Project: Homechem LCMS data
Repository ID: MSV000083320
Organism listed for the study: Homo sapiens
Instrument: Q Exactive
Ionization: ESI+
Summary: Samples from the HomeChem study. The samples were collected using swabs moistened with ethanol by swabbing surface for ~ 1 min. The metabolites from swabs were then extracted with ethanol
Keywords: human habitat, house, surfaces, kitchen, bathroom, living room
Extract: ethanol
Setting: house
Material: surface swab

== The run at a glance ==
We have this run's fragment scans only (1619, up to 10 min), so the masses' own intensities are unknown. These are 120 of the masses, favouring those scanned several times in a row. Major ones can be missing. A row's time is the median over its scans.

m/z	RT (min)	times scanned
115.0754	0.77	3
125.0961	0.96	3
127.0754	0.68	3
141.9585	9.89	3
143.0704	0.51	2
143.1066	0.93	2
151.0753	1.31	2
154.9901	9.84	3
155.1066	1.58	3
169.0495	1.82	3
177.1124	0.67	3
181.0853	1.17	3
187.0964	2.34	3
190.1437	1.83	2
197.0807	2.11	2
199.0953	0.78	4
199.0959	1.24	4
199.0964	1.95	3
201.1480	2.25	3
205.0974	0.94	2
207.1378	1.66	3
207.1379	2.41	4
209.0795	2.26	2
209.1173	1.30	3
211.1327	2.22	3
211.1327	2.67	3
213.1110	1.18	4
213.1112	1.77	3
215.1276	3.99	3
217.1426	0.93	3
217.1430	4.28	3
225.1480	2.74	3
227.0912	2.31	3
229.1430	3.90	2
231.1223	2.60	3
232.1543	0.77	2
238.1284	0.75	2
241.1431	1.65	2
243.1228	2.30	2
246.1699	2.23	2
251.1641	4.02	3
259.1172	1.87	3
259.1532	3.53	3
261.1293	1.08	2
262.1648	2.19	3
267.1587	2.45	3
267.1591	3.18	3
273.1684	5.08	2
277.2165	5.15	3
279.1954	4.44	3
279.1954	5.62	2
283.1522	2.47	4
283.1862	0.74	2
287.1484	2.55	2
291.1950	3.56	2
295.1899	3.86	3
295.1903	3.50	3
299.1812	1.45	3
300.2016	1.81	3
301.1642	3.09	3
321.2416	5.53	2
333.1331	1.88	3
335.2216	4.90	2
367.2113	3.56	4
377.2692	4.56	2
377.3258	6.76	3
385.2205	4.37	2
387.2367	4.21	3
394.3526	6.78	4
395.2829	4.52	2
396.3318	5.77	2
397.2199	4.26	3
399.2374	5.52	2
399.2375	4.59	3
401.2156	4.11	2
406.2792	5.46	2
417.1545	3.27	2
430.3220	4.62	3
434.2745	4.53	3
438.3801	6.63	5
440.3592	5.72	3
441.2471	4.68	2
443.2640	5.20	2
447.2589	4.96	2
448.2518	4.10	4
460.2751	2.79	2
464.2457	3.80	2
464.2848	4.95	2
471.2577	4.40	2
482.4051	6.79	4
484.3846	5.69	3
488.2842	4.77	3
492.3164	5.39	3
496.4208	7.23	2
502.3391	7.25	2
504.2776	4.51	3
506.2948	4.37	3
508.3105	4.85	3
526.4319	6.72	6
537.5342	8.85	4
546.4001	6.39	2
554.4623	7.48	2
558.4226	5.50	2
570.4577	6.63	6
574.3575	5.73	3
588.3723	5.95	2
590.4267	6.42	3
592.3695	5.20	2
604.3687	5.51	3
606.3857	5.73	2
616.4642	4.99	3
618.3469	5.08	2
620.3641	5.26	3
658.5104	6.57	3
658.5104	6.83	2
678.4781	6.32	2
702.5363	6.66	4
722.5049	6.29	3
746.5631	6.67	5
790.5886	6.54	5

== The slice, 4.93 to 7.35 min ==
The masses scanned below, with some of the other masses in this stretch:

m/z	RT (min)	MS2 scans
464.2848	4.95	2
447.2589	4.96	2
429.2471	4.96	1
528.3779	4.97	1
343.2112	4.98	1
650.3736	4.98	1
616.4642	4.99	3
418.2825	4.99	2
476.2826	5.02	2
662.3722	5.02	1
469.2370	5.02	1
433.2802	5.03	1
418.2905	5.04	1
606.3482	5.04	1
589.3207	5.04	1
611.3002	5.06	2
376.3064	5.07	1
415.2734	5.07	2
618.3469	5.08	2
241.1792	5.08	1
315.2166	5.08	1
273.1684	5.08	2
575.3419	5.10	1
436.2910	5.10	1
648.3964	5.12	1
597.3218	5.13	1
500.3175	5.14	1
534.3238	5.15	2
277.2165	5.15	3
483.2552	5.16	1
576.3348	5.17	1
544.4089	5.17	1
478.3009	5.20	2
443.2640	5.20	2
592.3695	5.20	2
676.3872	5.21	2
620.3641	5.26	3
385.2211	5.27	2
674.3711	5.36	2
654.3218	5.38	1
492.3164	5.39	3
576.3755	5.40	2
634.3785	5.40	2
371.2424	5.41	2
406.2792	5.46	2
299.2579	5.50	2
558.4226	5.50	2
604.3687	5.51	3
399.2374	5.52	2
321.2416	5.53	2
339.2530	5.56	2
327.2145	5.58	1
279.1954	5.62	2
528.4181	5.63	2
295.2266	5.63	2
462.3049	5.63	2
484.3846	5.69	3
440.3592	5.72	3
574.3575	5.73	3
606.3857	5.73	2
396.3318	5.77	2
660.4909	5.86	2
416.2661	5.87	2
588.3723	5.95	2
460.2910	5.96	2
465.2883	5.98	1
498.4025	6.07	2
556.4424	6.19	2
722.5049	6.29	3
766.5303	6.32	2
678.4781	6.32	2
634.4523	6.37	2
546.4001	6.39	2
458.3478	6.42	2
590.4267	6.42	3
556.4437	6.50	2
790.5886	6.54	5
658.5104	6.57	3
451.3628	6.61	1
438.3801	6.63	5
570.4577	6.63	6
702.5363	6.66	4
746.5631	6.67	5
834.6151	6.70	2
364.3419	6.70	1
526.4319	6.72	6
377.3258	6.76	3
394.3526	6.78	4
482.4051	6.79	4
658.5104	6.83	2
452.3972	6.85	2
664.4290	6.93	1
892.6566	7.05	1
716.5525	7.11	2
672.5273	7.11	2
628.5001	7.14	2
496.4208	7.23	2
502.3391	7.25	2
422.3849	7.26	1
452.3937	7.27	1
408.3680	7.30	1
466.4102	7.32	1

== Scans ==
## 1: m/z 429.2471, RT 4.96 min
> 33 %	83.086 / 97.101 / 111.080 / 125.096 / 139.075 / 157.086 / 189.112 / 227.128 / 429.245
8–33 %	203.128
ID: Fragments with one fitting formula: 157.086 C8H13O3+, 125.096 C8H13O+, 111.080 C7H11O+, 97.101 C7H13+, 83.086 C6H11+. Candidate ion formulas, none certain: C22H37O8+ 0.47. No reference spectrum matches. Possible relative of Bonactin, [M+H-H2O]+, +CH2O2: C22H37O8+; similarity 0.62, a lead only.

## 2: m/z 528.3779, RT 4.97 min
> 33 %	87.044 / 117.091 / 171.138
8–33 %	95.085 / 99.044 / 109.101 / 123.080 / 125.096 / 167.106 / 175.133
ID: Fragments with one fitting formula: 171.138 C10H19O2+, 125.096 C8H13O+, 123.080 C8H11O+, 117.091 C6H13O2+, 109.101 C8H13+, 99.044 C5H7O2+, 95.085 C7H11+, 87.044 C4H7O2+. No confident formula. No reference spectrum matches.

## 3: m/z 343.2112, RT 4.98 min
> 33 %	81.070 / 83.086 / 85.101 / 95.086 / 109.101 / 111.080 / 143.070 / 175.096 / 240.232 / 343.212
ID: Tentative composition C18H31O6+. Estimated probability 0.79.
Peaks: m/z 81.070 C6H9+; m/z 83.086 C6H11+; m/z 85.101 C6H13+; m/z 95.086 C7H11+; m/z 109.101 C8H13+; m/z 111.080 C7H11O+; m/z 143.070 C7H11O3+; m/z 175.096 C8H15O4+; m/z 343.212 C18H31O6+ precursor

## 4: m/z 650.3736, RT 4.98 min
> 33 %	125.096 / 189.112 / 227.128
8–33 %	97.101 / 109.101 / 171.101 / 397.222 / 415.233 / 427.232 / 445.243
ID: Tentative composition C31H56NO13+.
Peaks: m/z 97.101 C7H13+; m/z 109.101 C8H13+; m/z 125.096 C8H13O+; m/z 171.101 C9H15O3+; m/z 189.112 C9H17O4+; m/z 227.128 C12H19O4+; m/z 397.222 C21H33O7+; m/z 415.233 C21H35O8+; m/z 427.232 C22H35O8+; m/z 445.243 C22H37O9+

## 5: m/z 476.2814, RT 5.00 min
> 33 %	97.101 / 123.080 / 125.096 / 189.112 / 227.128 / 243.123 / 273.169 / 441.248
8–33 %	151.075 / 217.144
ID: Fragments with one fitting formula: 125.096 C8H13O+, 123.080 C8H11O+, 97.101 C7H13+. No confident formula. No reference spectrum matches.

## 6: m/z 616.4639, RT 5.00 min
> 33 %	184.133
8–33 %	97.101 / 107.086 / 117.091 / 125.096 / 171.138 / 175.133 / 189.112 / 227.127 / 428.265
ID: The ion is C30H66NO11+. Estimated probability 0.95. Likely class: Organooxygen compounds. A better scan would help confirm this.
Peaks: m/z 97.101 C7H13+; m/z 107.086 C8H11+; m/z 117.091 C6H13O2+; m/z 125.096 C8H13O+; m/z 171.138 C10H19O2+; m/z 175.133 C9H19O3+; m/z 184.133 C10H18NO2+; m/z 189.112 C9H17O4+; m/z 227.127 C12H19O4+

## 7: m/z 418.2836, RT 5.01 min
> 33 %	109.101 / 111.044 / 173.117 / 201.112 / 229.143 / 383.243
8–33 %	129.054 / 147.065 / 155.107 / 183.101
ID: Fragments with one fitting formula: 173.117 C9H17O3+, 155.107 C9H15O2+, 147.065 C6H11O4+, 129.054 C6H9O3+, 111.044 C6H7O2+, 109.101 C8H13+. No confident formula. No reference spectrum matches.

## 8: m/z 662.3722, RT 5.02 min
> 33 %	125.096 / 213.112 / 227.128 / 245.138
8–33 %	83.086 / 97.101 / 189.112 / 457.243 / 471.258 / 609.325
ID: Tentative composition C32H56NO13+. Estimated probability 0.78.
Peaks: m/z 83.086 C6H11+; m/z 97.101 C7H13+; m/z 125.096 C8H13O+; m/z 189.112 C9H17O4+; m/z 213.112 C11H17O4+; m/z 227.128 C12H19O4+; m/z 245.138 C12H21O5+; m/z 457.243 C23H37O9+; m/z 471.258 C24H39O9+; m/z 609.325 C32H49O11+ (loss of 2 H2O + NH3)

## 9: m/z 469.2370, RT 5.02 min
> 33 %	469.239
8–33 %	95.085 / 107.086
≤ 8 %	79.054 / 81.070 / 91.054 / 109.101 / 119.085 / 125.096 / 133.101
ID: Candidate ion formulas, none certain: C31H33O4+ 0.79; C23H37N2O6S+ 0.09. If C31H33O4+: assigned ions: 133.101 C10H13+, 125.096 C8H13O+, 119.085 C9H11+, 109.101 C8H13+, 107.086 C8H11+, 95.085 C7H11+, 91.054 C7H7+, 81.070 C6H9+, 79.054 C6H7+. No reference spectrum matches.

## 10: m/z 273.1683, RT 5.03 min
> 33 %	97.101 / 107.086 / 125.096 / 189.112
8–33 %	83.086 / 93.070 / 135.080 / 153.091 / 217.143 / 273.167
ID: C14H25O5+; most likely C14H24O5 as [M+H]+. No structure assigned. Estimated probability 0.83.
Peaks: m/z 83.086 C6H11+; m/z 93.070 C7H9+; m/z 97.101 C7H13+; m/z 107.086 C8H11+; m/z 125.096 C8H13O+; m/z 135.080 C9H11O+; m/z 153.091 C9H13O2+; m/z 189.112 C9H17O4+ (loss of C5H8O); m/z 217.143 C11H21O4+ (loss of C3H4O); m/z 273.167 C14H25O5+ precursor

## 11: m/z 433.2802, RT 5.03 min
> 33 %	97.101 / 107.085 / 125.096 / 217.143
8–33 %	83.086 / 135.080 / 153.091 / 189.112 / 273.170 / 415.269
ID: Tentative composition C22H41O8+. Estimated probability 0.88.
Peaks: m/z 83.086 C6H11+; m/z 97.101 C7H13+; m/z 107.085 C8H11+; m/z 125.096 C8H13O+; m/z 135.080 C9H11O+; m/z 153.091 C9H13O2+; m/z 189.112 C9H17O4+; m/z 217.143 C11H21O4+; m/z 273.170 C14H25O5+; m/z 415.269 C22H39O7+ (loss of H2O)

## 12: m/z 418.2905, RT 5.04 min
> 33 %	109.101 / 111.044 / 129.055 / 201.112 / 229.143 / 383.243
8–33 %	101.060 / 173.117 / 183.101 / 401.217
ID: Fragments with one fitting formula: 173.117 C9H17O3+, 129.055 C6H9O3+, 111.044 C6H7O2+, 109.101 C8H13+, 101.060 C5H9O2+. Candidate ion formulas, none certain: C20H40N3O6+ 0.28. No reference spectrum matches.

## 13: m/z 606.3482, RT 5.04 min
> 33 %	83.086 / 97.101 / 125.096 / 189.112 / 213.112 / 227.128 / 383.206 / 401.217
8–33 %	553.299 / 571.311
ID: Tentative composition C29H52NO12+.
Peaks: m/z 83.086 C6H11+; m/z 97.101 C7H13+; m/z 125.096 C8H13O+; m/z 189.112 C9H17O4+; m/z 213.112 C11H17O4+; m/z 227.128 C12H19O4+; m/z 383.206 C20H31O7+; m/z 401.217 C20H33O8+; m/z 553.299 C29H45O10+ (loss of 2 H2O + NH3); m/z 571.311 C29H47O11+ (loss of H2O + NH3)

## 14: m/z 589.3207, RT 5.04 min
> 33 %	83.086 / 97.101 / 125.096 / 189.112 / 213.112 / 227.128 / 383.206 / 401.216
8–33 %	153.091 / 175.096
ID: Tentative composition C29H49O12+.
Peaks: m/z 83.086 C6H11+; m/z 97.101 C7H13+; m/z 125.096 C8H13O+; m/z 153.091 C9H13O2+; m/z 175.096 C8H15O4+; m/z 189.112 C9H17O4+; m/z 213.112 C11H17O4+; m/z 227.128 C12H19O4+; m/z 383.206 C20H31O7+; m/z 401.216 C20H33O8+

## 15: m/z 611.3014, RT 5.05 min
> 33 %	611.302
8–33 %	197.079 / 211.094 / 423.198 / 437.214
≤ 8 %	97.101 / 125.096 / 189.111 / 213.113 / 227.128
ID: Tentative composition C29H48NaO12+.
Peaks: m/z 97.101 C7H13+; m/z 125.096 C8H13O+; m/z 189.111 C9H17O4+; m/z 197.079 C8H14NaO4+; m/z 211.094 C9H16NaO4+; m/z 213.113 C11H17O4+; m/z 227.128 C12H19O4+; m/z 423.198 C20H32NaO8+; m/z 437.214 C21H34NaO8+; m/z 611.302 C29H48NaO12+ precursor

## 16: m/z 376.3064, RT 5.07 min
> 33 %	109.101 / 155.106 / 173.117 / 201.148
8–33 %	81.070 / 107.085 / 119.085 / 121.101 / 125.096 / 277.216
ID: C20H42NO5+; most likely C20H38O5 as [M+NH4]+. No structure assigned. Estimated probability 0.89.
Peaks: m/z 81.070 C6H9+; m/z 107.085 C8H11+; m/z 109.101 C8H13+; m/z 119.085 C9H11+; m/z 121.101 C9H13+; m/z 125.096 C8H13O+; m/z 155.106 C9H15O2+; m/z 173.117 C9H17O3+; m/z 201.148 C11H21O3+; m/z 277.216 C18H29O2+

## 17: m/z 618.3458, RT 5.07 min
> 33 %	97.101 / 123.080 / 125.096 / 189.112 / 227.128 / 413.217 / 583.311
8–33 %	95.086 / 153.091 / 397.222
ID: Fragments with one fitting formula: 125.096 C8H13O+, 123.080 C8H11O+, 97.101 C7H13+, 95.086 C7H11+. Candidate ion formulas, none certain: C30H52NO12+ 0.17. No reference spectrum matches.

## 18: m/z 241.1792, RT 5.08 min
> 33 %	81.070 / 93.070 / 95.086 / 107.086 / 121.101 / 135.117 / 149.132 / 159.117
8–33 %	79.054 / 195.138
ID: Tentatively the lipid FA 12:2;O ethyl ester (C14H24O3, [M+H]+). Estimated probability 0.58.
Peaks: m/z 79.054 C6H7+; m/z 81.070 C6H9+; m/z 93.070 C7H9+; m/z 95.086 C7H11+; m/z 107.086 C8H11+; m/z 121.101 C9H13+; m/z 135.117 C10H15+; m/z 149.132 C11H17+ (loss of C3H8O3); m/z 159.117 C12H15+; m/z 195.138 C12H19O2+ (loss of C2H6O)

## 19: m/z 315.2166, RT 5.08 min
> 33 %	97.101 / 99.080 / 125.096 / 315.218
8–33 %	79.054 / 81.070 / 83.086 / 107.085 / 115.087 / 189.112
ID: Tentative composition C17H31O5+. Estimated probability 0.62.
Peaks: m/z 79.054 C6H7+; m/z 81.070 C6H9+; m/z 83.086 C6H11+; m/z 97.101 C7H13+; m/z 99.080 C6H11O+; m/z 107.085 C8H11+; m/z 125.096 C8H13O+; m/z 189.112 C9H17O4+; m/z 315.218 C17H31O5+ precursor

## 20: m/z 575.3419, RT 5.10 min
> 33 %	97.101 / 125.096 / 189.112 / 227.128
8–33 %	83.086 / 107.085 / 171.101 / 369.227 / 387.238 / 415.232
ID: Tentative composition C29H51O11+.
Peaks: m/z 83.086 C6H11+; m/z 97.101 C7H13+; m/z 107.085 C8H11+; m/z 125.096 C8H13O+; m/z 171.101 C9H15O3+; m/z 189.112 C9H17O4+; m/z 227.128 C12H19O4+; m/z 369.227 C20H33O6+; m/z 387.238 C20H35O7+; m/z 415.232 C21H35O8+

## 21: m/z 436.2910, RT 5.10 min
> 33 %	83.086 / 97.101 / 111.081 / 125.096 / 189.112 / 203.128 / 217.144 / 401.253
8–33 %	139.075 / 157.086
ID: Tentative composition C21H42NO8+.
Peaks: m/z 83.086 C6H11+; m/z 97.101 C7H13+; m/z 111.081 C7H11O+; m/z 125.096 C8H13O+; m/z 139.075 C8H11O2+; m/z 157.086 C8H13O3+; m/z 189.112 C9H17O4+; m/z 203.128 C10H19O4+; m/z 217.144 C11H21O4+; m/z 401.253 C21H37O7+ (loss of H2O + NH3)

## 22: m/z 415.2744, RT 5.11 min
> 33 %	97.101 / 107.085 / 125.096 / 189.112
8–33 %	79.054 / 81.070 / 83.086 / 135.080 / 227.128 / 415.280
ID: Fragments with one fitting formula: 135.080 C9H11O+, 125.096 C8H13O+, 107.085 C8H11+, 97.101 C7H13+, 83.086 C6H11+, 81.070 C6H9+, 79.054 C6H7+. No confident formula. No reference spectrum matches.

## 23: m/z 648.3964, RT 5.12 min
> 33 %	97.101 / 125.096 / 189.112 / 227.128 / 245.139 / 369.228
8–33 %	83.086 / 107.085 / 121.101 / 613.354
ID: C32H58NO12+; most likely C32H54O12 as [M+NH4]+. No structure assigned. Estimated probability 0.87.
Peaks: m/z 83.086 C6H11+; m/z 97.101 C7H13+; m/z 107.085 C8H11+; m/z 121.101 C9H13+; m/z 125.096 C8H13O+; m/z 189.112 C9H17O4+; m/z 227.128 C12H19O4+; m/z 245.139 C12H21O5+; m/z 369.228 C20H33O6+

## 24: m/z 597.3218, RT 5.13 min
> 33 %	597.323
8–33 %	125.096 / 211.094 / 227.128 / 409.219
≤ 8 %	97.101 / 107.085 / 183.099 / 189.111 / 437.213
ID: Tentative composition C29H50NaO11+.
Peaks: m/z 97.101 C7H13+; m/z 107.085 C8H11+; m/z 125.096 C8H13O+; m/z 183.099 C8H16NaO3+; m/z 189.111 C9H17O4+; m/z 211.094 C9H16NaO4+; m/z 227.128 C12H19O4+; m/z 409.219 C20H34NaO7+; m/z 437.213 C21H34NaO8+; m/z 597.323 C29H50NaO11+ precursor

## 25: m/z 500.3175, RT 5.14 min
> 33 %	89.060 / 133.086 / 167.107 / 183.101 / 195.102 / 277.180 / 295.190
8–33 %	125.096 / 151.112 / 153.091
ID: Fragments with one fitting formula: 151.112 C10H15O+, 133.086 C6H13O3+, 125.096 C8H13O+, 89.060 C4H9O2+. Commonly read as 133.086 (polyethylene glycol unit), 89.060 (polyethylene glycol unit), though other structures fit. No confident formula. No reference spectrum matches.

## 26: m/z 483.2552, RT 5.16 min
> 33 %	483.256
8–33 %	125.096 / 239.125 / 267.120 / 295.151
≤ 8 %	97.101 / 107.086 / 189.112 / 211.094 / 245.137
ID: Tentative composition C23H40NaO9+. Estimated probability 0.59.
Peaks: m/z 97.101 C7H13+; m/z 107.086 C8H11+; m/z 125.096 C8H13O+; m/z 189.112 C9H17O4+; m/z 211.094 C9H16NaO4+; m/z 239.125 C11H20NaO4+; m/z 267.120 C12H20NaO5+; m/z 295.151 C14H24NaO5+; m/z 483.256 C23H40NaO9+ precursor

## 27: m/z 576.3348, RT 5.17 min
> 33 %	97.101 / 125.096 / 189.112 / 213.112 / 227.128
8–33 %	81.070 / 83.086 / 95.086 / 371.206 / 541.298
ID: Precursor loses H2O + NH3 to 541.298. Fragments with one fitting formula: 125.096 C8H13O+, 97.101 C7H13+, 95.086 C7H11+, 83.086 C6H11+, 81.070 C6H9+. No confident formula. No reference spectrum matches.

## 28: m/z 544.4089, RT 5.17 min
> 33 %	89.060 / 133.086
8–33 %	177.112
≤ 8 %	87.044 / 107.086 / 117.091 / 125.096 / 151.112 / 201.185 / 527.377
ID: Fragments with one fitting formula: 133.086 C6H13O3+, 125.096 C8H13O+, 117.091 C6H13O2+, 89.060 C4H9O2+, 87.044 C4H7O2+. Commonly read as 133.086 (polyethylene glycol unit), 89.060 (polyethylene glycol unit), though other structures fit. No confident formula. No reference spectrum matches.

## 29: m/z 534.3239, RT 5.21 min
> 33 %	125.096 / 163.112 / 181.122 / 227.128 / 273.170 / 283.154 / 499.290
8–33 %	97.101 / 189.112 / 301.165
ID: Fragments with one fitting formula: 163.112 C11H15O+, 125.096 C8H13O+, 97.101 C7H13+. No confident formula. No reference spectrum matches.

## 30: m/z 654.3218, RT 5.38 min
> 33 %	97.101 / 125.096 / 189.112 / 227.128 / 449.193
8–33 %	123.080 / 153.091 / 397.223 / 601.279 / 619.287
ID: Fragments with one fitting formula: 125.096 C8H13O+, 123.080 C8H11O+, 97.101 C7H13+. No confident formula. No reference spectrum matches.

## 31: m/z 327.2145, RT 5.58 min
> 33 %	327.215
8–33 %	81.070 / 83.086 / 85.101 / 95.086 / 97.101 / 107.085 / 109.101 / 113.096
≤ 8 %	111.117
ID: Fragments with one fitting formula: 113.096 C7H13O+, 111.117 C8H15+, 109.101 C8H13+, 107.085 C8H11+, 97.101 C7H13+, 95.086 C7H11+, 85.101 C6H13+, 83.086 C6H11+, 81.070 C6H9+. Candidate ion formulas, none certain: C16H32NaO5+ 0.09. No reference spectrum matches.

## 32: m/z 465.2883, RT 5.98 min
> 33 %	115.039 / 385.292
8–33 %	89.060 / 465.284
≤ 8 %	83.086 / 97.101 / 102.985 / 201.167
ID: Fragments with one fitting formula: 115.039 C5H7O3+, 97.101 C7H13+, 89.060 C4H9O2+, 83.086 C6H11+. No confident formula. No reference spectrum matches.

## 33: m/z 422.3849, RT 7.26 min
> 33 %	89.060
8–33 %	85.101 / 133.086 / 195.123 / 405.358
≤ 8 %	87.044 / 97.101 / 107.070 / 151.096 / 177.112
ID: Tentatively 2-[2-[2-(2-pentadecoxyethoxy)ethoxy]ethoxy]ethanol, CCCCCCCCCCCCCCCOCCOCCOCCOCCO or a related isomer (C23H48O5, [M+NH4]+). Estimated probability 0.52. Likely class: Organooxygen compounds.
Peaks: m/z 85.101 C6H13+; m/z 87.044 C4H7O2+; m/z 97.101 C7H13+; m/z 107.070 C4H11O3+; m/z 151.096 C6H15O4+; m/z 195.123 C8H19O5+; m/z 405.358 C23H49O5+ (loss of NH3)

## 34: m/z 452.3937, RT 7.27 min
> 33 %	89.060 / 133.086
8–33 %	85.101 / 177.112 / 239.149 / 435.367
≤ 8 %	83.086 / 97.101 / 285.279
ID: Likely CCCCCCCCCCCCCCOCCOCCOCCOCCOCCO or a close isomer (C24H50O6, [M+NH4]+). Estimated probability 0.73. Likely class: Organooxygen compounds.
Peaks: m/z 85.101 C6H13+; m/z 239.149 C10H23O6+; m/z 435.367 C24H51O6+ (loss of NH3)

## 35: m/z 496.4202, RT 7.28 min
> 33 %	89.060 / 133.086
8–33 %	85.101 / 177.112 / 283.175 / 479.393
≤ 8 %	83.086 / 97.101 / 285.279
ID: Tentatively 3,6,9,12,15,18-Hexaoxadotriacontan-1-ol, CCCCCCCCCCCCCCOCCOCCOCCOCCOCCOCCO or a related isomer (C26H54O7, [M+NH4]+). Estimated probability 0.59. Likely class: Organooxygen compounds.
Peaks: m/z 85.101 C6H13+; m/z 283.175 C12H27O7+; m/z 479.393 C26H55O7+ (loss of NH3)

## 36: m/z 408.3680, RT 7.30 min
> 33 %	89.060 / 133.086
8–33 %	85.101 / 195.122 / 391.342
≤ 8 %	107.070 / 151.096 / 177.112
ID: Tentatively 2-[2-[2-(2-tetradecoxyethoxy)ethoxy]ethoxy]ethanol, CCCCCCCCCCCCCCOCCOCCOCCOCCO or a related isomer (C22H46O5, [M+NH4]+). Estimated probability 0.68. Likely class: Organooxygen compounds.
Peaks: m/z 85.101 C6H13+; m/z 151.096 C6H15O4+; m/z 195.122 C8H19O5+; m/z 391.342 C22H47O5+ (loss of NH3)

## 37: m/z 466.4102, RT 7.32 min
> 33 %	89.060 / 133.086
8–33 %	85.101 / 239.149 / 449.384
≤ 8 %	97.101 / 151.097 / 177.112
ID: Tentatively CCCCCCCCCCCCCCCOCCOCCOCCOCCOCCO or a related isomer (C25H52O6, [M+NH4]+). Estimated probability 0.54. Likely class: Organooxygen compounds.
Peaks: m/z 85.101 C6H13+; m/z 97.101 C7H13+; m/z 239.149 C10H23O6+; m/z 449.384 C25H53O6+ (loss of NH3)

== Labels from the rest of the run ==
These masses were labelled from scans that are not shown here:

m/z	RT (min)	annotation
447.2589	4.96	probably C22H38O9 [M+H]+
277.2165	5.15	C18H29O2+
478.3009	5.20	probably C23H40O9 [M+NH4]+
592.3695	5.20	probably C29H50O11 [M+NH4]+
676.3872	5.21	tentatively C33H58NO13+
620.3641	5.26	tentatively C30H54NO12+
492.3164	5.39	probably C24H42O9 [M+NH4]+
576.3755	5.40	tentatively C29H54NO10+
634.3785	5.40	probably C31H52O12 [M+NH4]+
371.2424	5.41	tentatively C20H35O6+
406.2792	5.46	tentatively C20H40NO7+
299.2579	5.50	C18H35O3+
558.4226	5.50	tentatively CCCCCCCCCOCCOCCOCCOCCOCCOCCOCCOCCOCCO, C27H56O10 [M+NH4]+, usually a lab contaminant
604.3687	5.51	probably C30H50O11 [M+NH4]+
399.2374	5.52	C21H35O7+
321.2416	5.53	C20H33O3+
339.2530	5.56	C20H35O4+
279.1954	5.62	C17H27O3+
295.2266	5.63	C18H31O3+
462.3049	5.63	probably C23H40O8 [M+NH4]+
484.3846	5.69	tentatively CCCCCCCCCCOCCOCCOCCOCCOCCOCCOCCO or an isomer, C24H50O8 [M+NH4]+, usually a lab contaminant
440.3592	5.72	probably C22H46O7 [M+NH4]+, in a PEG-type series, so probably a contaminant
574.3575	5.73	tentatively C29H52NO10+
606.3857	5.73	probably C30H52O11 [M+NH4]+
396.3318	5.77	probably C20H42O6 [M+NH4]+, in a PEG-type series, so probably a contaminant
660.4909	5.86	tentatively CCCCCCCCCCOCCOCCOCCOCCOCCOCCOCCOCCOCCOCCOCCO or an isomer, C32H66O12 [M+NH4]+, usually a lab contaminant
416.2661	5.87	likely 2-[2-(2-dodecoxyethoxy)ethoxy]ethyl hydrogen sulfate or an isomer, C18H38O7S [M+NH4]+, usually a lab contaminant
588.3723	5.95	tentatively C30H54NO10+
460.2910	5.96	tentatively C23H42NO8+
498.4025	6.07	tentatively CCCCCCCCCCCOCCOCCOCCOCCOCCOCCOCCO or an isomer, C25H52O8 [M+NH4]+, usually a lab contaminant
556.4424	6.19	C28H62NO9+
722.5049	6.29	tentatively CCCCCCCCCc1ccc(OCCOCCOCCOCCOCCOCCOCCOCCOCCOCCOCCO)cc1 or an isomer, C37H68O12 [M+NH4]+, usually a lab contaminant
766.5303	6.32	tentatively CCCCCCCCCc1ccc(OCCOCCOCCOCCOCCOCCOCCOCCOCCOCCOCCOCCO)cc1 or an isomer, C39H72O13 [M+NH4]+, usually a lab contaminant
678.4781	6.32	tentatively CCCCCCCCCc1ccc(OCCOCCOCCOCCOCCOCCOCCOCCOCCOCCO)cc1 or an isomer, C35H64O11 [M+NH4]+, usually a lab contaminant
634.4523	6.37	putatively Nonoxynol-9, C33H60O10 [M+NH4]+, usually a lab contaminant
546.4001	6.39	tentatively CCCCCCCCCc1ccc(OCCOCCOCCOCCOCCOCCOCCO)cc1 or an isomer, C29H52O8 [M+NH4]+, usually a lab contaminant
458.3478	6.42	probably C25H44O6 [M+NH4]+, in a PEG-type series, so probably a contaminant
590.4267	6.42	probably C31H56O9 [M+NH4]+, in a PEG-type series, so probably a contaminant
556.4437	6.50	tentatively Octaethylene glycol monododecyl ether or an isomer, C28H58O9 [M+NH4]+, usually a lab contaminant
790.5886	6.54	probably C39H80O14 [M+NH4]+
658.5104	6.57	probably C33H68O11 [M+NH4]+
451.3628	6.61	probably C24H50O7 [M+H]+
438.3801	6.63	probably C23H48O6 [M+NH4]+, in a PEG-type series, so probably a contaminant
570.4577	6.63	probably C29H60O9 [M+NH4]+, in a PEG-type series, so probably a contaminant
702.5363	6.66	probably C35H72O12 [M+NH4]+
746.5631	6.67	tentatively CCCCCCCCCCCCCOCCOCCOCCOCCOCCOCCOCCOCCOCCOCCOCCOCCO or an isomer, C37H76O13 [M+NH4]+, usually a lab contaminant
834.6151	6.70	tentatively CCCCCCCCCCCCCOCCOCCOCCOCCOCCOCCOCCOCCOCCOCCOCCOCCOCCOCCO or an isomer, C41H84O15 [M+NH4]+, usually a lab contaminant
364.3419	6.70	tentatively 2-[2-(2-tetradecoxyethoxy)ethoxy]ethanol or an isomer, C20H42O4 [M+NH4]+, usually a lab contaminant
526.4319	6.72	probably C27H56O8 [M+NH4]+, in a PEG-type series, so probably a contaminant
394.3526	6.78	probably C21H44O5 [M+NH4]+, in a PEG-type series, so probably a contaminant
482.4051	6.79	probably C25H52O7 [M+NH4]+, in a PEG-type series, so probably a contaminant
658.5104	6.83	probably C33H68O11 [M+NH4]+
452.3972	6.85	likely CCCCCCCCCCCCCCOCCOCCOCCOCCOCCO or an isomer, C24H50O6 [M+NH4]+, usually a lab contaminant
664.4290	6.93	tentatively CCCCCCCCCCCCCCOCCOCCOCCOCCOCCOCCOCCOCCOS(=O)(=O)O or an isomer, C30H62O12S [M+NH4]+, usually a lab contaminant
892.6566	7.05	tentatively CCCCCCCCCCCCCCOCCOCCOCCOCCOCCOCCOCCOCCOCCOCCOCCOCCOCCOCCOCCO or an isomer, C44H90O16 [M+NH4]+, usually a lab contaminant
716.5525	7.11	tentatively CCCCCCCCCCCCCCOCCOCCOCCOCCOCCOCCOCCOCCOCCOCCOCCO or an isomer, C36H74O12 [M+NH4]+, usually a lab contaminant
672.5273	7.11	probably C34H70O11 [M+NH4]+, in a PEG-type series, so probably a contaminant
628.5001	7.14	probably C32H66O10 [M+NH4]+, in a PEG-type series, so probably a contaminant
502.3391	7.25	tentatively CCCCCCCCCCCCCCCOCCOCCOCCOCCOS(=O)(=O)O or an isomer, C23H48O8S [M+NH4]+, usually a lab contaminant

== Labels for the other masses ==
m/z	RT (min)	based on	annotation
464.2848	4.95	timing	probably [M+NH4]+ of the molecule that gives 447.2589 (C22H38O9)
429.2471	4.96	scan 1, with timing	probably [M+H-H2O]+ of the molecule that gives 447.2589 (C22H38O9)
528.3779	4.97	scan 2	no label
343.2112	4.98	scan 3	tentatively C18H31O6+
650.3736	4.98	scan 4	tentatively C31H56NO13+
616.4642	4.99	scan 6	probably C30H66NO11+
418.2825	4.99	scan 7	no label
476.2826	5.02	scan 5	no label
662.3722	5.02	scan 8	tentatively C32H56NO13+
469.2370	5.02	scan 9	no label
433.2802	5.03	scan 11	tentatively C22H41O8+
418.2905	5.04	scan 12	no label
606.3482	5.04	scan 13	tentatively C29H52NO12+
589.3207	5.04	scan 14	tentatively C29H49O12+
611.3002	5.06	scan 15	tentatively C29H48NaO12+
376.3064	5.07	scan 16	probably C20H38O5 [M+NH4]+
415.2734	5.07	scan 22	no label
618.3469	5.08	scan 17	no label
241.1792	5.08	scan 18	tentatively FA 12:2;O ethyl ester, C14H24O3 [M+H]+
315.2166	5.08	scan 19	tentatively C17H31O5+
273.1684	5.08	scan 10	probably C14H24O5 [M+H]+
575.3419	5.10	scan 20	tentatively C29H51O11+
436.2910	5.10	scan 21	tentatively C21H42NO8+
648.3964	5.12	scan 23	probably C32H54O12 [M+NH4]+
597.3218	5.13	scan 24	tentatively C29H50NaO11+
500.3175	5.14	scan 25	no label
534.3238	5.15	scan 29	no label
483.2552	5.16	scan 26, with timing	probably [M+Na]+ of the molecule that gives 478.3009 (C23H40O9)
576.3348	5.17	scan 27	no label
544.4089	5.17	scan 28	no label
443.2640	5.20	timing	probably [M+H-H2O]+ of the molecule that gives 478.3009 (C23H40O9)
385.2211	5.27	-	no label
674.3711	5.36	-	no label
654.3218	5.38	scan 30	no label
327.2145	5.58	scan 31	no label
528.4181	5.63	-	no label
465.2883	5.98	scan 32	no label
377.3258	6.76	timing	probably [M+H]+ of the molecule that gives 394.3526 (C21H44O5), in a PEG-type series, so probably a contaminant
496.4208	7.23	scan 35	tentatively 3,6,9,12,15,18-Hexaoxadotriacontan-1-ol or an isomer, C26H54O7 [M+NH4]+, usually a lab contaminant
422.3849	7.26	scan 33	tentatively 2-[2-[2-(2-pentadecoxyethoxy)ethoxy]ethoxy]ethanol or an isomer, C23H48O5 [M+NH4]+, usually a lab contaminant
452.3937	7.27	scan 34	likely CCCCCCCCCCCCCCOCCOCCOCCOCCOCCO or an isomer, C24H50O6 [M+NH4]+, usually a lab contaminant
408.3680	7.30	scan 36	tentatively 2-[2-[2-(2-tetradecoxyethoxy)ethoxy]ethoxy]ethanol or an isomer, C22H46O5 [M+NH4]+, usually a lab contaminant
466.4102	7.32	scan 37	tentatively CCCCCCCCCCCCCCCOCCOCCOCCOCCOCCO or an isomer, C25H52O6 [M+NH4]+, usually a lab contaminant

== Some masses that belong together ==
- At 4.96 min, 3 masses probably come from one molecule, C22H38O9: 447.2589 [M+H]+, 464.2848 [M+NH4]+ and 429.2471 [M+H-H2O]+.
- At 5.20 min, 3 masses probably come from one molecule, C23H40O9: 478.3009 [M+NH4]+, 483.2552 [M+Na]+ and 443.2640 [M+H-H2O]+.
- At 6.78 min, 2 masses probably come from one molecule, C21H44O5, in a PEG-type series, so probably a contaminant: 394.3526 [M+NH4]+ and 377.3258 [M+H]+.